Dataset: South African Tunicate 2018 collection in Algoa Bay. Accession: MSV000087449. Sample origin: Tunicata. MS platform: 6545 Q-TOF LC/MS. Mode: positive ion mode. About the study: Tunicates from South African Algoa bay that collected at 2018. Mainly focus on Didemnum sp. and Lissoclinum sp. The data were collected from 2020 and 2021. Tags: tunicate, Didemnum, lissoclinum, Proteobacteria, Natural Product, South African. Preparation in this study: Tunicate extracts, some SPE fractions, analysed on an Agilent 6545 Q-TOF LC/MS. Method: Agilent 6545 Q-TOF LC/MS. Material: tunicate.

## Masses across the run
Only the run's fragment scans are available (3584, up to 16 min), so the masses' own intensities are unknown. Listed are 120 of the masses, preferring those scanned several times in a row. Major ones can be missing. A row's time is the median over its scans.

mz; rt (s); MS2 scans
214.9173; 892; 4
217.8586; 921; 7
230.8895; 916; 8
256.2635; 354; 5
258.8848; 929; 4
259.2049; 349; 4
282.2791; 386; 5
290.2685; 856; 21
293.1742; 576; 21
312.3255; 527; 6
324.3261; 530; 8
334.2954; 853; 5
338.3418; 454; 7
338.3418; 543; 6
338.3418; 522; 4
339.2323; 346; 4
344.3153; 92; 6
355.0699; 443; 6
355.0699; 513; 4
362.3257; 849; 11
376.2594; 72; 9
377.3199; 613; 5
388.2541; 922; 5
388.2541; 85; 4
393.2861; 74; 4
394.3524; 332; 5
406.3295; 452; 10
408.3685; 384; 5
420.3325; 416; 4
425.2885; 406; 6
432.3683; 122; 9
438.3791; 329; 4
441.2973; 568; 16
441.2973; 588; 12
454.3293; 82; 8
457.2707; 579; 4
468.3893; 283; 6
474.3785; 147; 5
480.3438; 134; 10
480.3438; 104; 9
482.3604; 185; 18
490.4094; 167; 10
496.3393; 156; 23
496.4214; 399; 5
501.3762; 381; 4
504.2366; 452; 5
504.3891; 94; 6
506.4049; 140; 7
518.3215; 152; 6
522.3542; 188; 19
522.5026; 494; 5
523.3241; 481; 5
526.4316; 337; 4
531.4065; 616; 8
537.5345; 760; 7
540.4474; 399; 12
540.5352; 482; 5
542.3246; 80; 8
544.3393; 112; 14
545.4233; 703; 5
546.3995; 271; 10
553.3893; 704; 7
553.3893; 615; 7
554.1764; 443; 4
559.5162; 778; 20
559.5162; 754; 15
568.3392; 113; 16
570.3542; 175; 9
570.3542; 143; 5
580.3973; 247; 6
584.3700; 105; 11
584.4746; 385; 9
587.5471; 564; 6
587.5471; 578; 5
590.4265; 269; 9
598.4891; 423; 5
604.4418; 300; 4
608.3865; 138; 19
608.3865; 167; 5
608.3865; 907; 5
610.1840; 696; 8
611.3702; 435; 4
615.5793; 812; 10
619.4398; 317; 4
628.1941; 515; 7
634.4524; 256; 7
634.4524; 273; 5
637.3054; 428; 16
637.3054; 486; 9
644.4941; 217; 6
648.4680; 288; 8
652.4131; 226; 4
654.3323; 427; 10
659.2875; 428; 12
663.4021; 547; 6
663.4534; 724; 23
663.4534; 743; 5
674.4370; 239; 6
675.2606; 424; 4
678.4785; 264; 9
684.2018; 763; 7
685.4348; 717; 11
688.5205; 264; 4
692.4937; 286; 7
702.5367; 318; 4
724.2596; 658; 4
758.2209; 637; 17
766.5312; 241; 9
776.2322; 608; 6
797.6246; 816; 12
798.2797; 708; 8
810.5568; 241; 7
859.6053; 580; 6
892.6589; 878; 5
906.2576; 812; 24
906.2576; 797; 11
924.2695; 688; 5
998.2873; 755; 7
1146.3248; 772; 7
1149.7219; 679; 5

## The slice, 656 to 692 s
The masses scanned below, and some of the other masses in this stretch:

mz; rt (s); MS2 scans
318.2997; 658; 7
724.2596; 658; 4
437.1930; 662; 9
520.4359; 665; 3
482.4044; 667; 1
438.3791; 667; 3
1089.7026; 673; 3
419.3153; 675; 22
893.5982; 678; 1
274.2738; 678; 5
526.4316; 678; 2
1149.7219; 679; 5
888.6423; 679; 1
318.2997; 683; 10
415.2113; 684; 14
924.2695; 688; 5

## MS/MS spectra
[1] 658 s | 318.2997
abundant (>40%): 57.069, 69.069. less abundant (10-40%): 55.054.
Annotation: Composition C18H40NO3+; not identified further.
Fragment ions: 55.054: C4H7+; 57.069: C4H9+
Candidates for C18H36O3 [M+NH4]+, with the chance of each: 0.25 2-hydroxyoctadecanoate, CCCCCCCCCCCCCCCCC(O)C(=O)O; 0.04 1-hydroxyhexadecan-2-yl acetate, CCCCCCCCCCCCCCC(CO)OC(C)=O; 0.04 1-[(2R,5R)-5-(hydroxymethyl)oxolan-2-yl]tridecan-1-ol, CCCCCCCCCCCCC(O)C1CCC(CO)O1; 0.67 none of these

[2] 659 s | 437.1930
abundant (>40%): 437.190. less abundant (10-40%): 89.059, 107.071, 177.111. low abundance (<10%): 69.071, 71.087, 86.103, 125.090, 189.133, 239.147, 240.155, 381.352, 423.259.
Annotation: Tentative composition C24H30NaO6+. This scan alone may not settle the call.

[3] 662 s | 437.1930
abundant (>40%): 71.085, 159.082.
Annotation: Tentative composition C24H30NaO6+. This scan alone may not settle the call.
Fragment ions: 71.085: C5H11+

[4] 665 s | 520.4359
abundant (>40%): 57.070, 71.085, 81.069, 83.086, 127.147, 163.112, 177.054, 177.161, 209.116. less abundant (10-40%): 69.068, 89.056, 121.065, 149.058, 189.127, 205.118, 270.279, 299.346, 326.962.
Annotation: Tentative composition C32H58NO4+.
Fragment ions: 57.070: C4H9+; 71.085: C5H11+; 81.069: C6H9+; 83.086: C6H11+; 121.065: C8H9O+; 163.112: C11H15O+; 177.054: C10H9O3+; 189.127: C13H17O+; 209.116: C12H17O3+; 270.279: C17H36NO+

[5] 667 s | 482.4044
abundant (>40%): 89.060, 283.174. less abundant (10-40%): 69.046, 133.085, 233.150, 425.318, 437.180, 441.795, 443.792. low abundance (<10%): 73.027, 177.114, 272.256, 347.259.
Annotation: Ion C25H56NO7+, likely [M+NH4]+ of C25H52O7; structure open. This scan alone may not settle the call.
Fragment ions: 73.027: C3H5O2+; 283.174: C12H27O7+
Candidates for C25H52O7 [M+NH4]+, with the chance of each: 0.44 CCCCCCCCCCCCCOCCOCCOCCOCCOCCOCCO; 0.05 CC(C)CCCCCCCCCCOCCOCCOCCOCCOCCOCCO; 0.51 none of these

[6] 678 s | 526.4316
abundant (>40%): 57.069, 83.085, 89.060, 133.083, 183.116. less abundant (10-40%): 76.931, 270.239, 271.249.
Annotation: Tentative composition C27H60NO8+.
Fragment ions: 57.069: C4H9+; 83.085: C6H11+; 183.116: C14H15+
Candidates for C27H56O8 [M+NH4]+, with the chance of each: 0.39 CCCCCCCCCCCCCOCCOCCOCCOCCOCCOCCOCCO; 0.04 CC(C)CCCCCCCCCCOCCOCCOCCOCCOCCOCCOCCO; 0.57 none of these

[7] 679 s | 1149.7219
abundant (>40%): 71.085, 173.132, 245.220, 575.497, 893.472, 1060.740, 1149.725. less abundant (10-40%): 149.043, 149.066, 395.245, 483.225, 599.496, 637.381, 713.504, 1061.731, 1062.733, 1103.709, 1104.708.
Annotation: By mass alone: 173.132 C13H17+, 71.085 C5H11+.

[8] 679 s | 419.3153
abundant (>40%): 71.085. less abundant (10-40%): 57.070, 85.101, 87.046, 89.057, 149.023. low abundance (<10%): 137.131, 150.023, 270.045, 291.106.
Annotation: Candidate ion formulas, none certain: C26H43O4+, score 0.81. The first would be C26H42O4 as [M+H]+. Under C26H43O4+: assigned ions: 149.023 C8H5O3+, 85.101 C6H13+, 71.085 C5H11+, 57.070 C4H9+. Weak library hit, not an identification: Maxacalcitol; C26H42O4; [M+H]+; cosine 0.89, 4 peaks.

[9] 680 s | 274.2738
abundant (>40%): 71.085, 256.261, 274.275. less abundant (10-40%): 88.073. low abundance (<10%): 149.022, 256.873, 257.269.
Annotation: Composition C16H36NO2+; not identified further.

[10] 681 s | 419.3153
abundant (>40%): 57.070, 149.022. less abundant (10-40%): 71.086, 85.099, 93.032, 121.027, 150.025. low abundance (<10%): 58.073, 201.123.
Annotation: Composition C26H43O4+; not identified further. This scan alone may not settle the call.
Fragment ions: 57.070: C4H9+; 71.086: C5H11+; 149.022: C8H5O3+
Candidates for C26H42O4 [M+H]+, with the chance of each: 0.29 Diisononyl phthalate, CC(C)CCCCCCOC(=O)c1ccccc1C(=O)OCCCCCCC(C)C; 0.05 Dinonyl phthalate, CCCCCCCCCOC(=O)c1ccccc1C(=O)OCCCCCCCCC; 0.03 Octyl decyl phthalate, CCCCCCCCCCOC(=O)c1ccccc1C(=O)OCCCCCCCC; 0.63 none of these

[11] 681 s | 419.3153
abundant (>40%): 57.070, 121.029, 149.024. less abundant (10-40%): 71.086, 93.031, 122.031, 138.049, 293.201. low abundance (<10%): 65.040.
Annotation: Composition C26H43O4+; not identified further. This scan alone may not settle the call.

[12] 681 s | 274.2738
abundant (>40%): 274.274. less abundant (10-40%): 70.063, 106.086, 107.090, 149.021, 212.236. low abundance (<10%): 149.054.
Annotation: Composition C16H36NO2+; not identified further.

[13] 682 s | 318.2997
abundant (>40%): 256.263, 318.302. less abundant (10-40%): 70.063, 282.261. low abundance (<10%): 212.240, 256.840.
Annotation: Ion C18H40NO3+, likely [M+H]+ of C18H39NO3; structure open.

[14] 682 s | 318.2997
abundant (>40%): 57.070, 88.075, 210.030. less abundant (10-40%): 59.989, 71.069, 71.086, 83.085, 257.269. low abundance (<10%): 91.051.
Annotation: Composition C18H40NO3+; not identified further.
Fragment ions: 57.070: C4H9+; 71.086: C5H11+; 83.085: C6H11+; 88.075: C4H10NO+
Candidates for C18H36O3 [M+NH4]+, with the chance of each: 0.25 10(S)-Hydroxyoctadecanoic acid, CCCCCCCCC(O)CCCCCCCCC(=O)O; 0.07 2-hydroxyoctadecanoate, CCCCCCCCCCCCCCCCC(O)C(=O)O; 0.06 Hydroxystearate, CCCCCCCCCCCCCCCCCC(=O)OO; 0.62 none of these

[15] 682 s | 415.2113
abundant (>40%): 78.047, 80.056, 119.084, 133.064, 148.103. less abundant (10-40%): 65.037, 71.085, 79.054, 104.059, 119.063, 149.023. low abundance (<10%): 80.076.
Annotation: Composition C24H31O6+; not identified further.

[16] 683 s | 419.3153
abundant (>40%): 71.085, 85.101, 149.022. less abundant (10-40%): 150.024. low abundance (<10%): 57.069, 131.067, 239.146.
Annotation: Composition C26H43O4+; not identified further. This scan alone may not settle the call.

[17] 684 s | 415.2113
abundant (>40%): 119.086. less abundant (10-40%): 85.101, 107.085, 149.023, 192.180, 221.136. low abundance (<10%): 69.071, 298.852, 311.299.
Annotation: Tentative composition C24H31O6+.
Fragment ions: 85.101: C6H13+; 107.085: C8H11+; 119.086: C9H11+; 149.023: C8H5O3+
Candidates for C24H30O6 [M+H]+, with the chance of each: 0.10 Dimethyldibenzylidene sorbitol, Cc1ccc(C2OC3COC(c4ccc(C)c(C)c4)OC3C(C(O)CO)O2)cc1C; 0.90 none of these

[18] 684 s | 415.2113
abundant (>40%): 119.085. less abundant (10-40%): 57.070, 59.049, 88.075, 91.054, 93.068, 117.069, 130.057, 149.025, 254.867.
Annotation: Tentative composition C24H31O6+.
Fragment ions: 57.070: C4H9+; 59.049: C3H7O+; 91.054: C7H7+; 119.085: C9H11+
Candidates, with the chance of each: 0.45 Schizandrin, COc1cc2c(c(OC)c1OC)-c1c(cc(OC)c(OC)c1OC)CC(C)(O)C(C)C2 as [M+H-H2O]+; 0.05 CCc1ccc(C2OC3COC(c4ccc(CC)cc4)OC3C(C(O)CO)O2)cc1 as [M+H]+; 0.50 none of these

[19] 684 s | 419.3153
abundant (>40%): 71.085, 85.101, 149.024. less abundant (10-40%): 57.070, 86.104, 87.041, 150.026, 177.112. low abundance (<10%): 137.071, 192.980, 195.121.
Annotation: Candidate ion formulas, none certain: C26H43O4+, score 0.81. The first would be C26H42O4 as [M+H]+. Under C26H43O4+: assigned product ions: 149.024 C8H5O3+, 85.101 C6H13+, 71.085 C5H11+, 57.070 C4H9+. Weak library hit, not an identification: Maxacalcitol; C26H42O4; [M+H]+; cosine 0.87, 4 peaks.

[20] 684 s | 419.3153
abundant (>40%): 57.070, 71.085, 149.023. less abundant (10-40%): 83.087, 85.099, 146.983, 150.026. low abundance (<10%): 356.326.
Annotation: Candidate ion formulas, none certain: C26H43O4+, score 0.64. The first would be C26H42O4 as [M+H]+. Under C26H43O4+: fragment formulas: 149.023 C8H5O3+, 71.085 C5H11+, 57.070 C4H9+. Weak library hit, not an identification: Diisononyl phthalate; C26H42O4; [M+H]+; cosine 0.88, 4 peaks.

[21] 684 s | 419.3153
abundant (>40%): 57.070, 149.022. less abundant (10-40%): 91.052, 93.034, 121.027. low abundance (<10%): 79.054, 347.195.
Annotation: Composition C26H43O4+; not identified further. This scan alone may not settle the call.

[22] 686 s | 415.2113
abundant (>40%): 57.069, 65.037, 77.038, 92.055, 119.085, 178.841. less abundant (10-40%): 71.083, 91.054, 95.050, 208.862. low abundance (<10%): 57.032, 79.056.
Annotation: Tentative composition C24H31O6+.

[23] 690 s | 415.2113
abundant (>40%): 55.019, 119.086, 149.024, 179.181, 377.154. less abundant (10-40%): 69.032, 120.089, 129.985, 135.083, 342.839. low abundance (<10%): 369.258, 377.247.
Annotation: Tentative composition C24H31O6+.

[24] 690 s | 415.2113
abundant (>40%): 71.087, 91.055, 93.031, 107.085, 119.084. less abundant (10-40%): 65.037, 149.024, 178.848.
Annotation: Composition C24H31O6+; not identified further.

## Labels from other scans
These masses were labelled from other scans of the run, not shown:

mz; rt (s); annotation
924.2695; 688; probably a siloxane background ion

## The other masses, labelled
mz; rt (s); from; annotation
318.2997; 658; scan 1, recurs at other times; C18H40NO3+ (perhaps background, or a peak's tail)
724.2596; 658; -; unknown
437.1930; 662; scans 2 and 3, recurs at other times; tentatively C24H30NaO6+ (perhaps background, or a peak's tail)
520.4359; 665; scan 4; tentatively C32H58NO4+
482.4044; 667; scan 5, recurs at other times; probably C25H52O7 [M+NH4]+ (perhaps background, or a peak's tail)
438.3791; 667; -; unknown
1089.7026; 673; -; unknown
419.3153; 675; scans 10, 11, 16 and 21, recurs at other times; probably C26H43O4+ (perhaps background, or a peak's tail)
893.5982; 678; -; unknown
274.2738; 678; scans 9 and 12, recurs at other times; probably C16H36NO2+ (perhaps background, or a peak's tail)
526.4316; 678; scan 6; tentatively C27H60NO8+
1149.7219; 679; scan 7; unknown
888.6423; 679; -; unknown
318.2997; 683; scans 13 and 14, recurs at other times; probably C18H39NO3 [M+H]+ (perhaps background, or a peak's tail)
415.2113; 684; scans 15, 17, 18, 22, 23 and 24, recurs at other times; probably C24H31O6+ (perhaps background, or a peak's tail)